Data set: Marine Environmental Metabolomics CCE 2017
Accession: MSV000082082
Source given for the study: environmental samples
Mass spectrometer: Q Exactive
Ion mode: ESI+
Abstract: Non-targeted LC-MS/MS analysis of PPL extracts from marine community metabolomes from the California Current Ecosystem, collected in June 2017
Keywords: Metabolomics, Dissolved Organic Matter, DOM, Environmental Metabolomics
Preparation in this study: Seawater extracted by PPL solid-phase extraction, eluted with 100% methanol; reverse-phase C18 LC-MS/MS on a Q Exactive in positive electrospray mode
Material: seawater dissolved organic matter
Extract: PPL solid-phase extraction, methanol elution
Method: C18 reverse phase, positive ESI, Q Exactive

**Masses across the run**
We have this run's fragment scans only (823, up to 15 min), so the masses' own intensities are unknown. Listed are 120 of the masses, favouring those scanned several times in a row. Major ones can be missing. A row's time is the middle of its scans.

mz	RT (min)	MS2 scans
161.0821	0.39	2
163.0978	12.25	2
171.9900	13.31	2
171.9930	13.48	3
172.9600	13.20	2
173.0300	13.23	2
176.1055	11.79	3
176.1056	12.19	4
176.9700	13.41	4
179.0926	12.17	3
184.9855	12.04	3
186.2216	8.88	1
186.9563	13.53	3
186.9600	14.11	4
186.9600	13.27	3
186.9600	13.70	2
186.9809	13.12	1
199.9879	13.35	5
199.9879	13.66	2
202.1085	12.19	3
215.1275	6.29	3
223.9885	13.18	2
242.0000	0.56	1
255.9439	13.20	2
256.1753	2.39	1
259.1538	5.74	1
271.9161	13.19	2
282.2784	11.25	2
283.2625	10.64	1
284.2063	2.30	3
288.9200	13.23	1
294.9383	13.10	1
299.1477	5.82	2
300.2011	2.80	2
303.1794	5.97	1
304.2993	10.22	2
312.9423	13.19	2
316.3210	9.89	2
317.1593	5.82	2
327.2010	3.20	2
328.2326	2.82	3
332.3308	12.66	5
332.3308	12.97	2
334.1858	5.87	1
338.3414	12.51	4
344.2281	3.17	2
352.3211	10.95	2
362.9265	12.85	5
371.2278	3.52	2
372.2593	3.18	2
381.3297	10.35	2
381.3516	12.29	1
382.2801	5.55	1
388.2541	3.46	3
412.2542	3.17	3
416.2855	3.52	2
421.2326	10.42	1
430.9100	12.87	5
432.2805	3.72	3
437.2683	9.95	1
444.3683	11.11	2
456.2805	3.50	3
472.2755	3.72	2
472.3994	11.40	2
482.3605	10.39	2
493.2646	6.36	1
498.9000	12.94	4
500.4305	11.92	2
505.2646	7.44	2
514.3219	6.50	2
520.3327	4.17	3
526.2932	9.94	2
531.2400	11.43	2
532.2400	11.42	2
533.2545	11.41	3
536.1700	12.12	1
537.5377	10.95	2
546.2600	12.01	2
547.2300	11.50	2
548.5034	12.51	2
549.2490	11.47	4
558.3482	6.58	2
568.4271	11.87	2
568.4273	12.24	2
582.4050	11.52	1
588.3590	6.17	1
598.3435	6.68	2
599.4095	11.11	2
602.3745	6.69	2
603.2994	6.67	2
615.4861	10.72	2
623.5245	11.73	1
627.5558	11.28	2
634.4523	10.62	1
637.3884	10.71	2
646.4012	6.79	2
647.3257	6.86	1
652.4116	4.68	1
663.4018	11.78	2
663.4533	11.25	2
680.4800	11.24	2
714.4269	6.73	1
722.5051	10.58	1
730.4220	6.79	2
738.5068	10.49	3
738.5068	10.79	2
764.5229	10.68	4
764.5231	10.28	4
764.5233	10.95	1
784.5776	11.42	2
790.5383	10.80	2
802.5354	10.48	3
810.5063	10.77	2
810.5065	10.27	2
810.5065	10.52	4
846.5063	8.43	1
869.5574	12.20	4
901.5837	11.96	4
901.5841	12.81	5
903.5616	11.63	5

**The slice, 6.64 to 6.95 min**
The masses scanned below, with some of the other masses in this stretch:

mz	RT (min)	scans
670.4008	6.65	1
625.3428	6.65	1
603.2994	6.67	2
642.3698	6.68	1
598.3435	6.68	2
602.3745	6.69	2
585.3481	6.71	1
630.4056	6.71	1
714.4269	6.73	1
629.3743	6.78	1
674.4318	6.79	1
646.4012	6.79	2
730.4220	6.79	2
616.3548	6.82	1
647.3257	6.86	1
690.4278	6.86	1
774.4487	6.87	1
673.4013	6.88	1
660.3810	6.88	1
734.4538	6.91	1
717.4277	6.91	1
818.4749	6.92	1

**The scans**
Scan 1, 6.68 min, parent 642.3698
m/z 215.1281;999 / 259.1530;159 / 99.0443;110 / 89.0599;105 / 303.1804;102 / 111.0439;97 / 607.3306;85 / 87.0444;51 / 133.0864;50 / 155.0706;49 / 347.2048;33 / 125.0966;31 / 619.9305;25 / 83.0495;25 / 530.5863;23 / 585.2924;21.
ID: Tentative composition C29H56NO14+. Confidence 0.51.

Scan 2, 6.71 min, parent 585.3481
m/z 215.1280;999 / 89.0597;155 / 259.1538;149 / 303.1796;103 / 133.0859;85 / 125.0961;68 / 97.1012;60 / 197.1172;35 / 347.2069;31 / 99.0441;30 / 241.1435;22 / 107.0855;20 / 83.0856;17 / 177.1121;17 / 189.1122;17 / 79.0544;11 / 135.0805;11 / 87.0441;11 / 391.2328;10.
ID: Assigned product ions: 303.1796 C15H27O6+, 259.1538 C13H23O5+, 215.1280 C11H19O4+, 89.0597 C4H9O2+. Ion C27H53O13+, likely [M+H]+ of C27H52O13; structure open. Confidence 0.94.
Structure candidates for C27H52O13 [M+H]+, most likely first: O=C(O)CCCCCCCC(=O)OCCOCCOCCOCCOCCOCCOCCOCCOCCO (in silico) 9%; O=C(CCCCCCCC(=O)OCCOCCOCCOCCOCCO)OCCOCCOCCOCCO (in silico) 8%; none of these 83%

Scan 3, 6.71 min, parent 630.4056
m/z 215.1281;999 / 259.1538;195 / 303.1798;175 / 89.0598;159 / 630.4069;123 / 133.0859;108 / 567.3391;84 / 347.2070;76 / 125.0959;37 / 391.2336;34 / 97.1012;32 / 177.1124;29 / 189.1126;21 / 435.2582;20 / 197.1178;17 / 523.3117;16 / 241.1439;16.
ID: Ion C29H60NO13+, likely [M+NH4]+ of C29H56O13; structure open. Confidence 0.96.

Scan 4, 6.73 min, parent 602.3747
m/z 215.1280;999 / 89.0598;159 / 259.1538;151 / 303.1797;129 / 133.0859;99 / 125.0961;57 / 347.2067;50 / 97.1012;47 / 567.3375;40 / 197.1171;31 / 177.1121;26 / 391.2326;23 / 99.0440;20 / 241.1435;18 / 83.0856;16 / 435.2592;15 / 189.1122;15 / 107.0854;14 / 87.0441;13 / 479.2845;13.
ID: Comes out with scan 2, and together they fit one molecule, C27H52O13, as [M+H]+ there and [M+NH4]+ here. So this ion is probably C27H56NO13+.
Structure candidates for C27H52O13 [M+NH4]+, most likely first: O=C(O)CCCCCCCC(=O)OCCOCCOCCOCCOCCOCCOCCOCCOCCO (in silico) 15%; O=C(CCCCCCCC(=O)OCCOCCOCCOCCOCCO)OCCOCCOCCOCCO (in silico) 7%; none of these 78%

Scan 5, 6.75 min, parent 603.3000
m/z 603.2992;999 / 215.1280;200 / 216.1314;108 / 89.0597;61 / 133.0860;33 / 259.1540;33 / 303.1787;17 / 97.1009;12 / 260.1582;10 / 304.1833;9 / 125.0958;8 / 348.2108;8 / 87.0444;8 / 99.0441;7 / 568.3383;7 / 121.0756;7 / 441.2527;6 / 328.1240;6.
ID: Ion C27H48NaO13+, likely [M+Na]+ of C27H48O13; structure open. Another ion of the same compound would help confirm this. Confidence 0.87.

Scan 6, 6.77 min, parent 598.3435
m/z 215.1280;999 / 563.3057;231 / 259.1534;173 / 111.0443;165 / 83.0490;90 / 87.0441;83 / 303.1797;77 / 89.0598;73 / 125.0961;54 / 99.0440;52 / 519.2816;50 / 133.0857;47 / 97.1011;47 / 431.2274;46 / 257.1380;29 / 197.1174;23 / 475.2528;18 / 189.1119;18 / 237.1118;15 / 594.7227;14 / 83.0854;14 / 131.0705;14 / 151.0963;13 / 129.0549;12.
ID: Elutes with scan 5, and together they fit one molecule, C27H48O13, as [M+Na]+ there and [M+NH4]+ here. That would make the ion C27H52NO13+.

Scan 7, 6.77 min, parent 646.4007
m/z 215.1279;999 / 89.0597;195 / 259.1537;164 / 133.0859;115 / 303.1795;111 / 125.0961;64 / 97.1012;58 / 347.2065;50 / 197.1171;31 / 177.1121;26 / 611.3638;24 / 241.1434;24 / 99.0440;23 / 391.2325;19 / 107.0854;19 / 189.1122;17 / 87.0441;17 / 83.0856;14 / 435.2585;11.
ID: Peaks explained: 303.1795 C15H27O6+, 259.1537 C13H23O5+, 215.1279 C11H19O4+, 133.0859 C6H13O3+, 125.0961 C8H13O+, 89.0597 C4H9O2+. Ion C29H60NO14+, likely [M+NH4]+ of C29H56O14; structure open. Confidence 0.99.
Structure candidates for C29H56O14 [M+NH4]+, most likely first: O=C(O)CCCCCCCC(=O)OCCOCCOCCOCCOCCOCCOCCOCCOCCOCCO (in silico) 16%; none of these 84%

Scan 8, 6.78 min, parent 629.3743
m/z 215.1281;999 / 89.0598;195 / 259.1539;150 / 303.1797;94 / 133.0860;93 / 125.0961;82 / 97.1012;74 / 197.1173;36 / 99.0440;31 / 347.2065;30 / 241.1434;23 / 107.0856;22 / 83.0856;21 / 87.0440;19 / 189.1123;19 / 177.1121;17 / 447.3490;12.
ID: Appears at about the same time as scan 7, and the two masses fit one molecule, C29H56O14, as [M+NH4]+ there and [M+H]+ here. That would make the ion C29H57O14+.

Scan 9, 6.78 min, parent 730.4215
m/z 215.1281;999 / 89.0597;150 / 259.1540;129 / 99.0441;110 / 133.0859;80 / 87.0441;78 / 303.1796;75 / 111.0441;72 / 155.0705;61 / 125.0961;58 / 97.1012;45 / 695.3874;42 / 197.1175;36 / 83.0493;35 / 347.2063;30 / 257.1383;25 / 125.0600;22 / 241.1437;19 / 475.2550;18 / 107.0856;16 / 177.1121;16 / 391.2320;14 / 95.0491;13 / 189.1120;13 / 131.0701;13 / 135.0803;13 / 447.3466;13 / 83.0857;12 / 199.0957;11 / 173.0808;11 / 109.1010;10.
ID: Candidate ion formulas, none certain: C33H64NO16+, score 0.66. If right, neutral C33H60O16, [M+NH4]+. Assuming C33H64NO16+: assigned ions: 215.1281 C11H19O4+, 89.0597 C4H9O2+.

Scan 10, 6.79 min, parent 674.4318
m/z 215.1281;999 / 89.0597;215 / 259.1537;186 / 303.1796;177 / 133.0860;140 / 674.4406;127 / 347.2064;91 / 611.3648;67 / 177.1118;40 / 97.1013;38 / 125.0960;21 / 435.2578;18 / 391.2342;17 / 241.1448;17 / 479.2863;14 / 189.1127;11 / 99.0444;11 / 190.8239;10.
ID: Assigned product ions: 259.1537 C13H23O5+, 215.1281 C11H19O4+, 89.0597 C4H9O2+. Ion C31H64NO14+, likely [M+NH4]+ of C31H60O14; structure open. Confidence 0.95.

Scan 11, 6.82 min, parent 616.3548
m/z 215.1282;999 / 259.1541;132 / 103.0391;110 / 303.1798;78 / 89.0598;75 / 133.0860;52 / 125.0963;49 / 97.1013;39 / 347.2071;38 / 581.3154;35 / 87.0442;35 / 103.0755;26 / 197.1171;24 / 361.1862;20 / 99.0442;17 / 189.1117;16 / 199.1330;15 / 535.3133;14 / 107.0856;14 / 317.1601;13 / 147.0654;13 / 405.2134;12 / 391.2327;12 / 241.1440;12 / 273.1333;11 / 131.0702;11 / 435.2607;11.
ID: Assigned ions: 259.1541 C13H23O5+, 215.1282 C11H19O4+, 103.0391 C4H7O3+. Ion C27H54NO14+, likely [M+NH4]+ of C27H50O14; structure open. Confidence 0.99.

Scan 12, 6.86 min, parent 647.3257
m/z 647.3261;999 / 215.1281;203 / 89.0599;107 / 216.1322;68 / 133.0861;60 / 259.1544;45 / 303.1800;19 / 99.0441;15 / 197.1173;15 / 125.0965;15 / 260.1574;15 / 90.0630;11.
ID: By mass alone: 133.0861 C6H13O3+, 125.0965 C8H13O+, 99.0441 C5H7O2+, 89.0599 C4H9O2+. Often a marker: 133.0861 (polyethylene glycol unit), 89.0599 (polyethylene glycol unit); isomers are possible.

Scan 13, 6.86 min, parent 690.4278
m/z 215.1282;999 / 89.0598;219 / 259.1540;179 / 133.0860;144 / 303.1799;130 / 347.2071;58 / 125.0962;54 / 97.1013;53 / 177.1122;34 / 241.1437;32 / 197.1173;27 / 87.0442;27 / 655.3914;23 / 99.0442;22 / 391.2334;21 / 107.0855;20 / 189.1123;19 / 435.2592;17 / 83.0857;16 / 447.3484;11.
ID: Fragments: 347.2071 C17H31O7+, 303.1799 C15H27O6+, 259.1540 C13H23O5+, 215.1282 C11H19O4+, 133.0860 C6H13O3+, 89.0598 C4H9O2+. Ion C31H64NO15+, likely [M+NH4]+ of C31H60O15; structure open. Confidence 0.98.
Structure candidates for C31H60O15 [M+NH4]+, most likely first: O=C(O)CCCCCCCC(=O)OCCOCCOCCOCCOCCOCCOCCOCCOCCOCCOCCO (in silico) 20%; none of these 80%

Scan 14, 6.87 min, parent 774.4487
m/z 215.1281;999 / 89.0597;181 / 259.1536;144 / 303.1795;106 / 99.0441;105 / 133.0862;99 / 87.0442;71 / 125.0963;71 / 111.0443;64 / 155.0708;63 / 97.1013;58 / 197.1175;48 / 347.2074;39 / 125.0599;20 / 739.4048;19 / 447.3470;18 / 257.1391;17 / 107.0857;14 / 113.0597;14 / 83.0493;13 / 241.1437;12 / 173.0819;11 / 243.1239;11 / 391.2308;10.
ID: By mass alone: 133.0862 C6H13O3+, 125.0963 C8H13O+, 99.0441 C5H7O2+, 89.0597 C4H9O2+, 87.0442 C4H7O2+. Often a marker: 89.0597 (polyethylene glycol unit); isomers are possible.

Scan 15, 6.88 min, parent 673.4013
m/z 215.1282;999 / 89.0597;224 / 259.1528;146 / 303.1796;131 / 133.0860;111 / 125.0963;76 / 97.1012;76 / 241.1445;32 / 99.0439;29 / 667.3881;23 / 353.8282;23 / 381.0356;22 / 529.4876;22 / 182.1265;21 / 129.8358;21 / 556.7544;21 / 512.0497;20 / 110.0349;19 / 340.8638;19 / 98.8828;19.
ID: Comes out with scan 13, and the two masses fit one molecule, C31H60O15, as [M+NH4]+ there and [M+H]+ here. So this ion is probably C31H61O15+.

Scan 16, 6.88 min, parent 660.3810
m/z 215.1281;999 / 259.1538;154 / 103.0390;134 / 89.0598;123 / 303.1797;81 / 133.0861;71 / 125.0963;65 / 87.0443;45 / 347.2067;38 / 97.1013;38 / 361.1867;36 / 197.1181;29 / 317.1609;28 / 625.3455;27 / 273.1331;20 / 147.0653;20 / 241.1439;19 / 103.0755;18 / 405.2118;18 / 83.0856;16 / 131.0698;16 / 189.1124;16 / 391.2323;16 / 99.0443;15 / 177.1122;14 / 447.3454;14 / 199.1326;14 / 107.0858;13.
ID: Fragments: 259.1538 C13H23O5+, 215.1281 C11H19O4+, 103.0390 C4H7O3+, 89.0598 C4H9O2+. Ion C29H58NO15+, likely [M+NH4]+ of C29H54O15; structure open. Confidence 0.99.
Structure candidates for C29H54O15 [M+NH4]+, most likely first: O=C(O)CCCCCCCC(=O)OCCOCCOCCOCCOCCOCCOCCOCCOCCOCC(=O)O (in silico) 22%; none of these 78%

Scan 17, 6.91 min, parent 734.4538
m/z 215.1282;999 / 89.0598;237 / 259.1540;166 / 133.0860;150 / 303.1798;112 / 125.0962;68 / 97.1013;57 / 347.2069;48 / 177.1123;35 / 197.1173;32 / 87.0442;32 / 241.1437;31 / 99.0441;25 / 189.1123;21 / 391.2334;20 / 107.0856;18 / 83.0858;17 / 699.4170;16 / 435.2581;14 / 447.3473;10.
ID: Assigned product ions: 259.1540 C13H23O5+, 215.1282 C11H19O4+, 89.0598 C4H9O2+. Ion C33H68NO16+, likely [M+NH4]+ of C33H64O16; structure open. Confidence 0.87.

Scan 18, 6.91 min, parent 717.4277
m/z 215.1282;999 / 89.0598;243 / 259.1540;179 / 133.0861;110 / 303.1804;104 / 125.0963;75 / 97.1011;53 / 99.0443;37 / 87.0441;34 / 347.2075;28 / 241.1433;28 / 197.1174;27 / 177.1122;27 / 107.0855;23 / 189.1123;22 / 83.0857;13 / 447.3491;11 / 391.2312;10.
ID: Elutes with scan 17, and the two masses fit one molecule, C33H64O16, as [M+NH4]+ there and [M+H]+ here. The ion is then C33H65O16+.

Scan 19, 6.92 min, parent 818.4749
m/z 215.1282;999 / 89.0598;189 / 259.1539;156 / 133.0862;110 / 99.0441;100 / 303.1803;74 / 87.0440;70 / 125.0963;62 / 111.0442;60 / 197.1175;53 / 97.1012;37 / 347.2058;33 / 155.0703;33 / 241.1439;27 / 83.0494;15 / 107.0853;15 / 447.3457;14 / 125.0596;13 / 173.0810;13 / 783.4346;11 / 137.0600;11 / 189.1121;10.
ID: By mass alone: 133.0862 C6H13O3+, 125.0963 C8H13O+, 99.0441 C5H7O2+, 89.0598 C4H9O2+, 87.0440 C4H7O2+. Often a marker: 89.0598 (polyethylene glycol unit); isomers are possible.

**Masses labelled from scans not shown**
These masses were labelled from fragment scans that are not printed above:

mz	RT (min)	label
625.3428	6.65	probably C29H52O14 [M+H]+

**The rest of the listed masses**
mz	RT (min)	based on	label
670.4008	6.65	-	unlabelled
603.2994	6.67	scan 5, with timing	probably [M+Na]+ of the molecule that gives 598.3435 (C27H48O13)
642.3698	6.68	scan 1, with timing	probably [M+NH4]+ of the molecule that gives 625.3428 (C29H52O14)
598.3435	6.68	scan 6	probably C27H48O13 [M+NH4]+
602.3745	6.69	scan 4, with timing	probably [M+NH4]+ of the molecule that gives 585.3481 (C27H52O13), in a PEG-type series, so probably a contaminant
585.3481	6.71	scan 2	probably C27H52O13 [M+H]+, in a PEG-type series, so probably a contaminant
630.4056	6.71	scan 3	probably C29H56O13 [M+NH4]+, in a PEG-type series, so probably a contaminant
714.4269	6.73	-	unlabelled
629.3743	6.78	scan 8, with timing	probably [M+H]+ of the molecule that gives 646.4012 (C29H56O14), in a PEG-type series, so probably a contaminant
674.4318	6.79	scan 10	probably C31H60O14 [M+NH4]+, in a PEG-type series, so probably a contaminant
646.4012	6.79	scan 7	probably C29H56O14 [M+NH4]+, in a PEG-type series, so probably a contaminant
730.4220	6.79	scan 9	unlabelled
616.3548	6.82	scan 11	probably C27H50O14 [M+NH4]+
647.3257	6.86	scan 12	unlabelled
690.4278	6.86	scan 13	probably C31H60O15 [M+NH4]+, in a PEG-type series, so probably a contaminant
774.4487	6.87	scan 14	unlabelled
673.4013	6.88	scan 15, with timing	probably [M+H]+ of the molecule that gives 690.4278 (C31H60O15), in a PEG-type series, so probably a contaminant
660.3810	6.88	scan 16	probably C29H54O15 [M+NH4]+
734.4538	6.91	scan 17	probably C33H64O16 [M+NH4]+, in a PEG-type series, so probably a contaminant
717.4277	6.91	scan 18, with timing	probably [M+H]+ of the molecule that gives 734.4538 (C33H64O16), in a PEG-type series, so probably a contaminant
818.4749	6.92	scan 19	unlabelled

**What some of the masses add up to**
- At 6.65 min, 2 masses probably come from one molecule, C29H52O14: 625.3428 [M+H]+ and 642.3698 [M+NH4]+.
- At 6.68 min, 2 masses probably come from one molecule, C27H48O13: 598.3435 [M+NH4]+ and 603.2994 [M+Na]+.
- At 6.71 min, 2 masses probably come from one molecule, C27H52O13, in a PEG-type series, so probably a contaminant: 585.3481 [M+H]+ and 602.3745 [M+NH4]+.
- At 6.79 min, 2 masses probably come from one molecule, C29H56O14, in a PEG-type series, so probably a contaminant: 646.4012 [M+NH4]+ and 629.3743 [M+H]+.
- At 6.86 min, 2 masses probably come from one molecule, C31H60O15, in a PEG-type series, so probably a contaminant: 690.4278 [M+NH4]+ and 673.4013 [M+H]+.
- At 6.91 min, 2 masses probably come from one molecule, C33H64O16, in a PEG-type series, so probably a contaminant: 734.4538 [M+NH4]+ and 717.4277 [M+H]+.